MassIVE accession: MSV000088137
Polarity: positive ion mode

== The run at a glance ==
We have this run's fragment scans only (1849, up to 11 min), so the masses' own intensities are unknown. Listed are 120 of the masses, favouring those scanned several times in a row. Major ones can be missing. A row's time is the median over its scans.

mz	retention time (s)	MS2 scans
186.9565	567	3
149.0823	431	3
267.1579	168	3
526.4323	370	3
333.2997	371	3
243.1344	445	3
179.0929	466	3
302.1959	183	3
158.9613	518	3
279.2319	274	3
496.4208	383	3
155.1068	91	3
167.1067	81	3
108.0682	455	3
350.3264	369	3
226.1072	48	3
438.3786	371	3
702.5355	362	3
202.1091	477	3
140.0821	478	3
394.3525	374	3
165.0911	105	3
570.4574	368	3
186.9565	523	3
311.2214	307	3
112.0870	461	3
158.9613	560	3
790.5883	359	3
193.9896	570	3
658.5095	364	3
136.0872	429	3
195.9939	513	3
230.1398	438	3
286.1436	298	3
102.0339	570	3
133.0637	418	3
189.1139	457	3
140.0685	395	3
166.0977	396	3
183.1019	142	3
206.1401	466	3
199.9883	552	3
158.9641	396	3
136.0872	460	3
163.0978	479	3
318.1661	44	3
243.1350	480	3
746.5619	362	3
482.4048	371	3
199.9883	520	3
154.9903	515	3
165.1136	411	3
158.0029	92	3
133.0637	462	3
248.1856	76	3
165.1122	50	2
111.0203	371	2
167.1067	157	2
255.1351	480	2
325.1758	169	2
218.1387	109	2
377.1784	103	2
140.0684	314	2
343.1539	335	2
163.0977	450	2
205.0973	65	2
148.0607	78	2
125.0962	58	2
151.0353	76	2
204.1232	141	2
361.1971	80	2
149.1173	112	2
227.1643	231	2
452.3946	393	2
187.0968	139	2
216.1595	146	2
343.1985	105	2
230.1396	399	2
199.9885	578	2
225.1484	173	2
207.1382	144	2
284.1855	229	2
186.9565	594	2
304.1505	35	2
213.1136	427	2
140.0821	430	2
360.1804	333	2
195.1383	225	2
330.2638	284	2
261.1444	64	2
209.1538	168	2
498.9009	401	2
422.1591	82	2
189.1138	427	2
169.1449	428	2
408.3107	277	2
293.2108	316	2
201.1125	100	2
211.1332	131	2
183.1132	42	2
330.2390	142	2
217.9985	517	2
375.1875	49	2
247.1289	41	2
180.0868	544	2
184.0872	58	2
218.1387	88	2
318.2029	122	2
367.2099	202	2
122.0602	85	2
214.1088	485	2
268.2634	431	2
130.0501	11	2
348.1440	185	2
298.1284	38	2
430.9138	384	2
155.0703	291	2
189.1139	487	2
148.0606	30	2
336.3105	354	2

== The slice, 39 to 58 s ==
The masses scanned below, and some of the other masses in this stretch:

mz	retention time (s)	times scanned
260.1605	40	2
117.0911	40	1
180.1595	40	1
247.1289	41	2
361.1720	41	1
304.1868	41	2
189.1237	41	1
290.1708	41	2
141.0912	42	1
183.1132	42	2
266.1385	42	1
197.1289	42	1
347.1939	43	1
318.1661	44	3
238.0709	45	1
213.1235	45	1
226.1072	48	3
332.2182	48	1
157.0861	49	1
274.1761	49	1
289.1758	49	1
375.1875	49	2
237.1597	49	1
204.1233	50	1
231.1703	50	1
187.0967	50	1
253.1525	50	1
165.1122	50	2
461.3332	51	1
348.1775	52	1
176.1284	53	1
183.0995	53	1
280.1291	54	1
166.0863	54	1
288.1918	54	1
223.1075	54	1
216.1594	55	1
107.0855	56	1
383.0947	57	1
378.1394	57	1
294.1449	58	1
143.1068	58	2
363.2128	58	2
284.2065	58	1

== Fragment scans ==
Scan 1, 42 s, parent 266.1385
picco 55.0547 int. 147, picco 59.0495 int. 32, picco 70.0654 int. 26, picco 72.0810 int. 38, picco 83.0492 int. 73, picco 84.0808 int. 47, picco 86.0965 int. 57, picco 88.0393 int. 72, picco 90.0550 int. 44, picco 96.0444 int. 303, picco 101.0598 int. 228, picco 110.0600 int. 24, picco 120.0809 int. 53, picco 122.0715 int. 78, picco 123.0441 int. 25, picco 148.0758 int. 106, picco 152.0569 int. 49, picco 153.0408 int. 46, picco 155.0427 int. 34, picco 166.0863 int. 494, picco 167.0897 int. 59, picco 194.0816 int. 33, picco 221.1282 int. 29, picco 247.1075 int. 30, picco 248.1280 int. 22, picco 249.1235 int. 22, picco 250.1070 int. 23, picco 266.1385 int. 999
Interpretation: Ion formula probably C14H20NO4+.
Fragment ions: 266.1385 C14H20NO4+ precursor; 250.1070 C13H16NO4+; 248.1280 C14H18NO3+; 194.0816 C10H12NO3+; 166.0863 C9H12NO2+; 148.0758 C9H10NO+; 123.0441 C7H7O2+; 120.0809 C8H10N+; 110.0600 C6H8NO+; 101.0598 C5H9O2+; 96.0444 C5H6NO+; 90.0550 C3H8NO2+; 88.0393 C3H6NO2+; 86.0965 C5H12N+; 84.0808 C5H10N+; 83.0492 C5H7O+; 72.0810 C4H10N+; 70.0654 C4H8N+; 59.0495 C3H7O+; 55.0547 C4H7+

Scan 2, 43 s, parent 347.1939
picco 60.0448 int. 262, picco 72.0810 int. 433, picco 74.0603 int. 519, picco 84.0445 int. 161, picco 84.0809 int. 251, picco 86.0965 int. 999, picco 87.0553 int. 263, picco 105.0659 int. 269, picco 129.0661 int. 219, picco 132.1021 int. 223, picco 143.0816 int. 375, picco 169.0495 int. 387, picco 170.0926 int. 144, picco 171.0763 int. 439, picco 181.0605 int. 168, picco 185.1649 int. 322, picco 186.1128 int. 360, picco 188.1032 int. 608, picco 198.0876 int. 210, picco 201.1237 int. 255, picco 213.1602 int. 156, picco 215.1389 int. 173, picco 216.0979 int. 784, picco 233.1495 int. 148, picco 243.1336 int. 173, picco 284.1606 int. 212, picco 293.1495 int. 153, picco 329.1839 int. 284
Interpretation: Ion C14H27N4O6+, likely [M+H]+ of C14H26N4O6; structure open.
Candidates for C14H26N4O6 [M+H]+, with the chance of each: Asn-Thr-Leu, CC(C)CC(NC(=O)C(NC(=O)C(N)CC(N)=O)C(C)O)C(=O)O: 0.13; Asn-Thr-Ile, CCC(C)C(NC(=O)C(NC(=O)C(N)CC(N)=O)C(C)O)C(=O)O: 0.06; none of these: 0.81
Fragment ions: 284.1606 C13H22N3O4+; 243.1336 C11H19N2O4+; 233.1495 C10H21N2O4+; 216.0979 C8H14N3O4+; 215.1389 C10H19N2O3+; 213.1602 C11H21N2O2+; 201.1237 C9H17N2O3+; 198.0876 C8H12N3O3+; 188.1032 C7H14N3O3+; 186.1128 C9H16NO3+; 185.1649 C10H21N2O+; 181.0605 C8H9N2O3+; 171.0763 C7H11N2O3+; 170.0926 C7H12N3O2+; 169.0495 C8H9O4+; 143.0816 C6H11N2O2+; 132.1021 C6H14NO2+; 129.0661 C5H9N2O2+; 105.0659 C3H9N2O2+; 87.0553 C3H7N2O+; 86.0965 C5H12N+; 84.0809 C5H10N+; 84.0445 C4H6NO+; 74.0603 C3H8NO+; 72.0810 C4H10N+; 60.0448 C2H6NO+

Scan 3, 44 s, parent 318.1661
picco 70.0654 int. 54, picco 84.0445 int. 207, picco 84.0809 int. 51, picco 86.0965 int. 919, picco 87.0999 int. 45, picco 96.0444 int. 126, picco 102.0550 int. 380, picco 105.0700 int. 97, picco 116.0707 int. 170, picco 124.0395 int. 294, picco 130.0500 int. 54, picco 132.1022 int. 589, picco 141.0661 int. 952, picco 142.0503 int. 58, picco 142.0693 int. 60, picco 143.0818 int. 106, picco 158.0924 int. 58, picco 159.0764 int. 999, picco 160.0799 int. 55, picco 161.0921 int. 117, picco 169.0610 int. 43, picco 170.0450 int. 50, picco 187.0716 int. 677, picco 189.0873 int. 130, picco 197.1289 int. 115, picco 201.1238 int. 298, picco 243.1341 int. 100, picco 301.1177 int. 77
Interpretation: Ion C13H24N3O6+, likely [M+H]+ of C13H23N3O6; structure open.
Candidates for C13H23N3O6 [M+H]+, with the chance of each: Gly-Glu-Ile, CCC(C)C(NC(=O)C(CCC(=O)O)NC(=O)CN)C(=O)O: 0.10; Gly-Glu-Leu, CC(C)CC(NC(=O)C(CCC(=O)O)NC(=O)CN)C(=O)O: 0.09; none of these: 0.81
Fragment ions: 243.1341 C11H19N2O4+; 201.1238 C9H17N2O3+; 197.1289 C10H17N2O2+; 189.0873 C7H13N2O4+; 187.0716 C7H11N2O4+; 170.0450 C7H8NO4+; 169.0610 C7H9N2O3+; 161.0921 C6H13N2O3+; 159.0764 C6H11N2O3+; 158.0924 C6H12N3O2+; 143.0818 C6H11N2O2+; 142.0503 C6H8NO3+; 141.0661 C6H9N2O2+; 132.1022 C6H14NO2+; 130.0500 C5H8NO3+; 124.0395 C6H6NO2+; 116.0707 C5H10NO2+; 105.0700 C8H9+; 102.0550 C4H8NO2+; 96.0444 C5H6NO+; 86.0965 C5H12N+; 84.0809 C5H10N+; 84.0445 C4H6NO+; 70.0654 C4H8N+

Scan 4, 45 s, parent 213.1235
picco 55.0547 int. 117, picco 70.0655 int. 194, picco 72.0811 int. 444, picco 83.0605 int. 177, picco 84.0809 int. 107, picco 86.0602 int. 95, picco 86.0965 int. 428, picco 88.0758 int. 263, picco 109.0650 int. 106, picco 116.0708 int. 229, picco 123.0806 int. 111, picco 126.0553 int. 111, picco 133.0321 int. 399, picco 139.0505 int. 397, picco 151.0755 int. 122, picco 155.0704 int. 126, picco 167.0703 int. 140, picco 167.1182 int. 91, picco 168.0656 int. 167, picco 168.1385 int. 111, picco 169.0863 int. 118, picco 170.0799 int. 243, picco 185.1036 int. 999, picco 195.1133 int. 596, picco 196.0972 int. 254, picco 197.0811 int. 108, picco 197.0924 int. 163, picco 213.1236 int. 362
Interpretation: Composition C10H17N2O3+; not identified further.
Candidates, with the chance of each: Metyrosine, CC(N)(Cc1ccc(O)cc1)C(=O)O as [M+NH4]+: 0.27; Pro-Pro, O=C(O)C1CCCN1C(=O)C1CCCN1 as [M+H]+: 0.05; none of these: 0.68
Fragment ions: 213.1236 C10H17N2O3+ precursor; 197.0924 C9H13N2O3+; 196.0972 C10H14NO3+; 195.1133 C10H15N2O2+; 169.0863 C9H13O3+; 168.0656 C8H10NO3+; 167.1182 C9H15N2O+; 167.0703 C9H11O3+; 155.0704 C8H11O3+; 151.0755 C9H11O2+; 139.0505 C6H7N2O2+; 126.0553 C6H8NO2+; 123.0806 C8H11O+; 116.0708 C5H10NO2+; 109.0650 C7H9O+; 88.0758 C4H10NO+; 86.0965 C5H12N+; 86.0602 C4H8NO+; 84.0809 C5H10N+; 83.0605 C4H7N2+; 72.0811 C4H10N+; 70.0655 C4H8N+; 55.0547 C4H7+

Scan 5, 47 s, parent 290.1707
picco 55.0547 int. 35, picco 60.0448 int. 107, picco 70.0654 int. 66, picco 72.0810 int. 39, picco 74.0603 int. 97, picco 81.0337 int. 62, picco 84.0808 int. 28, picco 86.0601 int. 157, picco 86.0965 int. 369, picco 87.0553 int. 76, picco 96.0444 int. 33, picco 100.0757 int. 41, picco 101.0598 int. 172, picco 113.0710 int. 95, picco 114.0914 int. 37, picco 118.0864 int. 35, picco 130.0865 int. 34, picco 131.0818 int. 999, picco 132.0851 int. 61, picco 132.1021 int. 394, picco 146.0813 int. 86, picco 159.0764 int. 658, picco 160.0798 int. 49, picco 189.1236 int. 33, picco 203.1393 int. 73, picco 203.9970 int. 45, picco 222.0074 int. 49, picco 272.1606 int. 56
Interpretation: Ion C12H24N3O5+, likely [M+H]+ of C12H23N3O5; structure open.
Fragment ions: 272.1606 C12H22N3O4+; 203.1393 C9H19N2O3+; 159.0764 C6H11N2O3+; 146.0813 C6H12NO3+; 132.1021 C6H14NO2+; 131.0818 C5H11N2O2+; 113.0710 C5H9N2O+; 101.0598 C5H9O2+; 100.0757 C5H10NO+; 87.0553 C3H7N2O+; 86.0965 C5H12N+; 86.0601 C4H8NO+; 81.0337 C5H5O+; 74.0603 C3H8NO+; 70.0654 C4H8N+; 60.0448 C2H6NO+

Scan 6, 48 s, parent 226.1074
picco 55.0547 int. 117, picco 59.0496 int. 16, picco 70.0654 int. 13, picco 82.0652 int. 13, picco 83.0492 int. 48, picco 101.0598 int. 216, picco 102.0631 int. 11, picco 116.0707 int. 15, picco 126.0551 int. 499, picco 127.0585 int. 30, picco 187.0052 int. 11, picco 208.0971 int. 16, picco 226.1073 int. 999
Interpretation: Ion C11H16NO4+, likely [M+H]+ of C11H15NO4; structure open.
Candidates for C11H15NO4 [M+H]+, with the chance of each: 5-(3-hydroxy-2-methyl-4-oxo-1-pyridinyl)pentanoic acid, Cc1c(O)c(=O)ccn1CCCCC(=O)O: 0.17; Cc1cc(O)cc(=O)n1CCCCC(=O)O (in silico): 0.06; none of these: 0.77
Fragment ions: 226.1073 C11H16NO4+ precursor; 126.0551 C6H8NO2+; 101.0598 C5H9O2+; 83.0492 C5H7O+; 55.0547 C4H7+

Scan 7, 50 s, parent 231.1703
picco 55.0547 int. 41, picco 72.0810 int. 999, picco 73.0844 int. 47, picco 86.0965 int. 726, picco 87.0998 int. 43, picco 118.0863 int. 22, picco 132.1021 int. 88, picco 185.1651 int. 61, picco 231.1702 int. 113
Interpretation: Composition C11H23N2O3+; not identified further. Likely class: Carboxylic acids and derivatives.
Fragment ions: 231.1702 C11H23N2O3+ precursor; 185.1651 C10H21N2O+; 132.1021 C6H14NO2+; 86.0965 C5H12N+; 72.0810 C4H10N+; 55.0547 C4H7+

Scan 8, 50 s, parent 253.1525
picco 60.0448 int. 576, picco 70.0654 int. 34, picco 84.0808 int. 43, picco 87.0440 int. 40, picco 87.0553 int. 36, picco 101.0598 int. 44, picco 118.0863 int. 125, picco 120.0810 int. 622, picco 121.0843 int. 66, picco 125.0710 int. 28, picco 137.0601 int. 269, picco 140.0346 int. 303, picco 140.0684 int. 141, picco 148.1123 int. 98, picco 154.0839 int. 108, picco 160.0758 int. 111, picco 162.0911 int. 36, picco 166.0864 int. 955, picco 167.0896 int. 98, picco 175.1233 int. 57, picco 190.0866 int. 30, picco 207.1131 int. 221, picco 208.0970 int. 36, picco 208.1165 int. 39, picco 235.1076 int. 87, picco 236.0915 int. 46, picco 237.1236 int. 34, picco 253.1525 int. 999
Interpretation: Ion C11H22N2NaO3+, likely [M+Na]+ of C11H22N2O3; structure open. Likely class: Carboxylic acids and derivatives.
Candidates for C11H22N2O3 [M+Na]+, with the chance of each: ValylIsoleucine, CCC(C)C(NC(=O)C(N)C(C)C)C(=O)O: 0.05; Valylleucine, CC(C)CC(NC(=O)C(N)C(C)C)C(=O)O: 0.04; H-Ile-Val-OH, CCC(C)C(N)C(=O)NC(C(=O)O)C(C)C: 0.03; Leucylvaline, CC(C)CC(N)C(=O)NC(C(=O)O)C(C)C: 0.03; none of these: 0.85
Fragment ions: 253.1525 C11H22N2NaO3+ precursor; 175.1233 C11H15N2+; 166.0864 C9H12NO2+; 154.0839 C6H13NNaO2+; 148.1123 C10H14N+; 140.0684 C5H11NNaO2+; 137.0601 C8H9O2+; 120.0810 C8H10N+; 118.0863 C5H12NO2+; 101.0598 C5H9O2+; 87.0440 C4H7O2+; 84.0808 C5H10N+; 60.0448 C2H6NO+

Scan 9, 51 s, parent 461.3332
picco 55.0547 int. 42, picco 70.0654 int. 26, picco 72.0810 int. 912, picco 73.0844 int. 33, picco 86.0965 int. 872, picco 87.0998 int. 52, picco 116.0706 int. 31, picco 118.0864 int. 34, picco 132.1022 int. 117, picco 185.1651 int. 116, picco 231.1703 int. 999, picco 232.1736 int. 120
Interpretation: Elutes with scan 8, and together they fit one molecule, C11H22N2O3, as [M+Na]+ there and [2M+H]+ here. That would make the ion C22H45N4O6+.
Fragment ions: 231.1703 C11H23N2O3+; 185.1651 C10H21N2O+; 132.1022 C6H14NO2+; 86.0965 C5H12N+; 72.0810 C4H10N+; 55.0547 C4H7+

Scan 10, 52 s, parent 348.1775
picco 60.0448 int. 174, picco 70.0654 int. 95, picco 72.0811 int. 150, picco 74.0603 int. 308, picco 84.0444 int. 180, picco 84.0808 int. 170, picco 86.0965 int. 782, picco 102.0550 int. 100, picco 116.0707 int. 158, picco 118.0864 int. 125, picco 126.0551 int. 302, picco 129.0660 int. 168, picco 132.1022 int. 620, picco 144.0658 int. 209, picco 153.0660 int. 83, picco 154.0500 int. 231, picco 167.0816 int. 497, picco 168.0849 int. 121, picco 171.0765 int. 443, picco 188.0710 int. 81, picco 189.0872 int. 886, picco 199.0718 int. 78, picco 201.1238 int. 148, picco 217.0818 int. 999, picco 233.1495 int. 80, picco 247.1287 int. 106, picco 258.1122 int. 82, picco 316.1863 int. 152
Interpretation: Ion C14H26N3O7+, likely [M+H]+ of C14H25N3O7; structure open.
Fragment ions: 247.1287 C10H19N2O5+; 233.1495 C10H21N2O4+; 217.0818 C8H13N2O5+; 201.1238 C9H17N2O3+; 199.0718 C8H11N2O4+; 189.0872 C7H13N2O4+; 188.0710 C11H10NO2+; 171.0765 C7H11N2O3+; 167.0816 C8H11N2O2+; 154.0500 C7H8NO3+; 153.0660 C7H9N2O2+; 144.0658 C6H10NO3+; 132.1022 C6H14NO2+; 129.0660 C5H9N2O2+; 126.0551 C6H8NO2+; 118.0864 C5H12NO2+; 116.0707 C5H10NO2+; 102.0550 C4H8NO2+; 86.0965 C5H12N+; 84.0808 C5H10N+; 84.0444 C4H6NO+; 74.0603 C3H8NO+; 72.0811 C4H10N+; 70.0654 C4H8N+; 60.0448 C2H6NO+

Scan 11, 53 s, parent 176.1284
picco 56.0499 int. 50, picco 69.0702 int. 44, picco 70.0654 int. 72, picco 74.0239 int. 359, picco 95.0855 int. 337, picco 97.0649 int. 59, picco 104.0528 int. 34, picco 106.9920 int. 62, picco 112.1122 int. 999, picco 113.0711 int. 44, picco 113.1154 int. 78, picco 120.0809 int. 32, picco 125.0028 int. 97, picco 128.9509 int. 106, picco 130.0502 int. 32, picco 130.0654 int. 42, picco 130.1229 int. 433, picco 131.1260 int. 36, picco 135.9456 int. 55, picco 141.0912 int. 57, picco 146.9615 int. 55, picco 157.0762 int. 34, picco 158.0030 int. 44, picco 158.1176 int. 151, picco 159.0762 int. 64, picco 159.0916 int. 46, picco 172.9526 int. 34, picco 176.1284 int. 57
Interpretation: Ion C8H18NO3+, likely [M+H]+ of C8H17NO3; structure open.
Candidates for C8H17NO3 [M+H]+, with the chance of each: 2-amino-3-hydroxyoctanoic acid, CCCCCC(O)C(N)C(=O)O: 0.26; none of these: 0.74
Fragment ions: 176.1284 C8H18NO3+ precursor; 158.1176 C8H16NO2+; 141.0912 C8H13O2+; 130.1229 C7H16NO+; 112.1122 C7H14N+; 97.0649 C6H9O+; 95.0855 C7H11+; 74.0239 C2H4NO2+; 70.0654 C4H8N+; 69.0702 C5H9+; 56.0499 C3H6N+

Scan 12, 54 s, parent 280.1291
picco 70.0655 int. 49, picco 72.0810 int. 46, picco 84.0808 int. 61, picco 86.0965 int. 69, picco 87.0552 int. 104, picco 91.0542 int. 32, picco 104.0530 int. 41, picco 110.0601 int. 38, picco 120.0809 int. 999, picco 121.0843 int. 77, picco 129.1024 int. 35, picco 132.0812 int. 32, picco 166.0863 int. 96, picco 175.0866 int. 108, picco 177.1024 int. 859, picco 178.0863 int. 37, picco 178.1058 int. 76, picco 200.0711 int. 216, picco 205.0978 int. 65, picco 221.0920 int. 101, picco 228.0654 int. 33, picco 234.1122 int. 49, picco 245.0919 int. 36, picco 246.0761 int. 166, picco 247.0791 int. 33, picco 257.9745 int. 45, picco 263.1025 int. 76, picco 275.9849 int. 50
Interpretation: Ion C13H18N3O4+, likely [M+H]+ of C13H17N3O4; structure open. Likely class: Carboxylic acids and derivatives.
Candidates for C13H17N3O4 [M+H]+, with the chance of each: asparaginyl-phenylalanine, NC(=O)CC(N)C(=O)NC(Cc1ccccc1)C(=O)O: 0.12; Gly-Phe-Gly, NCC(=O)NC(Cc1ccccc1)C(=O)NCC(=O)O: 0.05; none of these: 0.83
Fragment ions: 263.1025 C13H15N2O4+; 221.0920 C11H13N2O3+; 205.0978 C11H13N2O2+; 200.0711 C12H10NO2+; 177.1024 C10H13N2O+; 175.0866 C10H11N2O+; 166.0863 C9H12NO2+; 120.0809 C8H10N+; 87.0552 C3H7N2O+; 86.0965 C5H12N+; 84.0808 C5H10N+; 72.0810 C4H10N+; 70.0655 C4H8N+

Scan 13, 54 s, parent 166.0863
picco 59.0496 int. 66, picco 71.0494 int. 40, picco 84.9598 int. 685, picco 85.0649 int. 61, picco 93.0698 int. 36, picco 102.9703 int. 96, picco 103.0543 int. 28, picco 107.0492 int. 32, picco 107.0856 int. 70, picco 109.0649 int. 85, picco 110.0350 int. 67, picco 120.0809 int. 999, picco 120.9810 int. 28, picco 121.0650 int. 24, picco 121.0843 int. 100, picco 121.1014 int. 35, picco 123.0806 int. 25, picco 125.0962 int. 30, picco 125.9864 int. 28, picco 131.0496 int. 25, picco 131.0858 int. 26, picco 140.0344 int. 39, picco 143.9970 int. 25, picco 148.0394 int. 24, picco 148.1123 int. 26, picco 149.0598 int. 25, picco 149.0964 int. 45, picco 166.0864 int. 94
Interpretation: Composition C9H12NO2+; not identified further. Possibly formed in the source.
Fragment ions: 166.0864 C9H12NO2+ precursor; 120.0809 C8H10N+; 109.0649 C7H9O+; 107.0856 C8H11+; 85.0649 C5H9O+; 59.0496 C3H7O+

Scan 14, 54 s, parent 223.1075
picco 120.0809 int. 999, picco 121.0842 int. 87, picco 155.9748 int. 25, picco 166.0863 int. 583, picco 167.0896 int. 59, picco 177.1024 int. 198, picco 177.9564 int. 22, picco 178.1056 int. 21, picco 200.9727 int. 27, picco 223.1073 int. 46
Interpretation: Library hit: Glycyl-L-phenylalanine; C11H14N2O3; [M+H]+; NCC(=O)NC(Cc1ccccc1)C(=O)O. (Organic acids and derivatives > Carboxylic acids and derivatives).
Fragment ions: 223.1073 C11H15N2O3+ precursor; 177.1024 C10H13N2O+; 166.0863 C9H12NO2+; 120.0809 C8H10N+ phenylalanine immonium

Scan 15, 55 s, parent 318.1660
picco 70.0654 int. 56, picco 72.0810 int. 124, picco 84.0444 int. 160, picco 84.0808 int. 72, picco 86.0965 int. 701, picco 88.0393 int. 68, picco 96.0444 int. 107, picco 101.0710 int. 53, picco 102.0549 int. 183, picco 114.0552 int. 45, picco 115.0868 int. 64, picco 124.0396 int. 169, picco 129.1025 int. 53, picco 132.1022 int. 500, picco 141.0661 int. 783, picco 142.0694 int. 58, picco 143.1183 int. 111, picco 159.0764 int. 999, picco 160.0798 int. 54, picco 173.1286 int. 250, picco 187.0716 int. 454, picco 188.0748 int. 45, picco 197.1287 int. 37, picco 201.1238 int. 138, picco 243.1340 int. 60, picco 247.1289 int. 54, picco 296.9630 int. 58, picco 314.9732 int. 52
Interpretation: Ion C13H24N3O6+, likely [M+H]+ of C13H23N3O6; structure open.
Fragment ions: 247.1289 C10H19N2O5+; 243.1340 C11H19N2O4+; 201.1238 C9H17N2O3+; 187.0716 C7H11N2O4+; 173.1286 C8H17N2O2+; 159.0764 C6H11N2O3+; 143.1183 C7H15N2O+; 141.0661 C6H9N2O2+; 132.1022 C6H14NO2+; 129.1025 C6H13N2O+; 124.0396 C6H6NO2+; 115.0868 C5H11N2O+; 114.0552 C5H8NO2+; 102.0549 C4H8NO2+; 101.0710 C4H9N2O+; 96.0444 C5H6NO+; 88.0393 C3H6NO2+; 86.0965 C5H12N+; 84.0808 C5H10N+; 84.0444 C4H6NO+; 72.0810 C4H10N+; 70.0654 C4H8N+

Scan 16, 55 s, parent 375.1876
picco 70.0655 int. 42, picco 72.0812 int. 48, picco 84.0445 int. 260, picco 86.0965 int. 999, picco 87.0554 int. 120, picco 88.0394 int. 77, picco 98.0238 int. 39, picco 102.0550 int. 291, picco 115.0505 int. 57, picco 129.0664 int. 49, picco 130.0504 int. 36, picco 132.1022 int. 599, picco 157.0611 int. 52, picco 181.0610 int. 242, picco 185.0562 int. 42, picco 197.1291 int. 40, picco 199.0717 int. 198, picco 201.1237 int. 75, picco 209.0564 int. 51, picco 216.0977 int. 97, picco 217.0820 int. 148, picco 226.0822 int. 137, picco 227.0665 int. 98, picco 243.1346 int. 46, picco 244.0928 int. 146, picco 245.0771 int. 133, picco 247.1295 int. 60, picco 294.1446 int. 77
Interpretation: Ion C15H27N4O7+, likely [M+H]+ of C15H26N4O7; structure open.
Candidates for C15H26N4O7 [M+H]+, with the chance of each: Asn-Glu-Ile, CCC(C)C(NC(=O)C(CCC(=O)O)NC(=O)C(N)CC(N)=O)C(=O)O: 0.09; Asn-Glu-Leu, CC(C)CC(NC(=O)C(CCC(=O)O)NC(=O)C(N)CC(N)=O)C(=O)O: 0.06; none of these: 0.85
Fragment ions: 294.1446 C14H20N3O4+; 247.1295 C10H19N2O5+; 245.0771 C9H13N2O6+; 244.0928 C9H14N3O5+; 243.1346 C11H19N2O4+; 227.0665 C9H11N2O5+; 226.0822 C9H12N3O4+; 217.0820 C8H13N2O5+; 216.0977 C8H14N3O4+; 201.1237 C9H17N2O3+; 199.0717 C8H11N2O4+; 197.1291 C10H17N2O2+; 185.0562 C7H9N2O4+; 181.0610 C8H9N2O3+; 157.0611 C6H9N2O3+; 132.1022 C6H14NO2+; 129.0664 C5H9N2O2+; 115.0505 C4H7N2O2+; 102.0550 C4H8NO2+; 88.0394 C3H6NO2+; 87.0554 C3H7N2O+; 86.0965 C5H12N+; 84.0445 C4H6NO+; 72.0812 C4H10N+; 70.0655 C4H8N+

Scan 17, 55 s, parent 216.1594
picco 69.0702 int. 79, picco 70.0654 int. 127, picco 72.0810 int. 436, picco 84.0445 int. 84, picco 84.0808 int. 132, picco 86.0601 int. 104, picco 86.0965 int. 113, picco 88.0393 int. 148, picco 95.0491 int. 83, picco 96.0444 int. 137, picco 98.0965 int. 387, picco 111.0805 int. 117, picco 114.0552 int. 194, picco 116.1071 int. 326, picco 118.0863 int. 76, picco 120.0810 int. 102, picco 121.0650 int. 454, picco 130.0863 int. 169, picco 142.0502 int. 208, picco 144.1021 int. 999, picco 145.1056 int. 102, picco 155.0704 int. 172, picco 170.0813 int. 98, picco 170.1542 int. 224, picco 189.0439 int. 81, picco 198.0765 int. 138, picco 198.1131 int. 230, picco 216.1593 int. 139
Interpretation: Ion C11H22NO3+, likely [M+H]+ of C11H21NO3; structure open. Likely class: Carboxylic acids and derivatives.
Fragment ions: 216.1593 C11H22NO3+ precursor; 170.1542 C10H20NO+; 144.1021 C7H14NO2+; 130.0863 C6H12NO2+; 121.0650 C8H9O+; 120.0810 C8H10N+; 118.0863 C5H12NO2+; 116.1071 C6H14NO+; 114.0552 C5H8NO2+; 111.0805 C7H11O+; 98.0965 C6H12N+; 96.0444 C5H6NO+; 95.0491 C6H7O+; 88.0393 C3H6NO2+; 86.0965 C5H12N+; 86.0601 C4H8NO+; 84.0808 C5H10N+; 84.0445 C4H6NO+; 72.0810 C4H10N+; 70.0654 C4H8N+; 69.0702 C5H9+

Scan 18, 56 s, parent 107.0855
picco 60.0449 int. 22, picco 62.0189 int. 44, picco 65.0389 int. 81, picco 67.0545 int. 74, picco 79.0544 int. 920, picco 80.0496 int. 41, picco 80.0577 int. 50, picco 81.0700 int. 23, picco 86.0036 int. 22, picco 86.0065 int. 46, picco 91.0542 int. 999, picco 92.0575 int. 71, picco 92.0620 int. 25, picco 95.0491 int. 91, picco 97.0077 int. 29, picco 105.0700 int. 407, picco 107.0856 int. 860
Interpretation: Composition C8H11+; not identified further. Possibly formed in the source.
Fragment ions: 107.0856 C8H11+ precursor; 91.0542 C7H7+; 79.0544 C6H7+; 67.0545 C5H7+; 65.0389 C5H5+

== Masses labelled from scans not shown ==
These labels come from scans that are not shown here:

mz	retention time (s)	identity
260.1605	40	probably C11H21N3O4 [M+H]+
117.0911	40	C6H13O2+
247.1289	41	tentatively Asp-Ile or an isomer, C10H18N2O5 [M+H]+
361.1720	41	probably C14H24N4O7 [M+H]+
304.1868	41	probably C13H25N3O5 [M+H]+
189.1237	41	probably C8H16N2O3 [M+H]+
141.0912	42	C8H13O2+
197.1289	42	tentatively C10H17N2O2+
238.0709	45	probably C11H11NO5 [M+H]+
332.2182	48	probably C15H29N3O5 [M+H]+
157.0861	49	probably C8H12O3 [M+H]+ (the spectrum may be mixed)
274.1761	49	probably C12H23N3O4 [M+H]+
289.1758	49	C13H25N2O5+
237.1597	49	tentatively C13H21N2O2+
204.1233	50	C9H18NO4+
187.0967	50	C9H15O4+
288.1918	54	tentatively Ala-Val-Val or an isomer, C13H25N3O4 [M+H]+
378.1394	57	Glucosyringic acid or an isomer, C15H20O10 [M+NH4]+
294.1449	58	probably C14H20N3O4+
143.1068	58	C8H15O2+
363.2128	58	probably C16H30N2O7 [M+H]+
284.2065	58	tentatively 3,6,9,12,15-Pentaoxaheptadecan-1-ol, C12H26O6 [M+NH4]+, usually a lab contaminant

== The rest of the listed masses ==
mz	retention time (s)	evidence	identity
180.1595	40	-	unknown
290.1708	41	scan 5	probably C12H23N3O5 [M+H]+
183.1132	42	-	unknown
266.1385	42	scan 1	tentatively C14H20NO4+
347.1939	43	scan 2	probably C14H26N4O6 [M+H]+
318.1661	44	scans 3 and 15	probably C13H23N3O6 [M+H]+
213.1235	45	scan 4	C10H17N2O3+
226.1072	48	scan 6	probably C11H15NO4 [M+H]+
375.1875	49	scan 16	probably C15H26N4O7 [M+H]+
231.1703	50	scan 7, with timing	probably [M+H]+ of the molecule that gives 253.1525 (C11H22N2O3)
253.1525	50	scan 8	probably C11H22N2O3 [M+Na]+
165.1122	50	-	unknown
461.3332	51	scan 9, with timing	probably [2M+H]+ of the molecule that gives 253.1525 (C11H22N2O3)
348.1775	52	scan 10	probably C14H25N3O7 [M+H]+
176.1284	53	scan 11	probably C8H17NO3 [M+H]+
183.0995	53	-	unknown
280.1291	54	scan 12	probably C13H17N3O4 [M+H]+
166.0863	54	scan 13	C9H12NO2+
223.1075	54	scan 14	putatively Glycyl-L-phenylalanine, C11H14N2O3 [M+H]+
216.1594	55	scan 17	probably C11H21NO3 [M+H]+
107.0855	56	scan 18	C8H11+
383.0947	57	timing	probably [M+Na]+ of the molecule that gives 378.1394 (Glucosyringic acid or an isomer)

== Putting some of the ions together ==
- At 50 s, 3 masses probably come from one molecule, C11H22N2O3: 253.1525 [M+Na]+, 231.1703 [M+H]+ and 461.3332 [2M+H]+.
- At 57 s, 2 masses probably come from one molecule, Glucosyringic acid or an isomer (C15H20O10): 378.1394 [M+NH4]+ and 383.0947 [M+Na]+.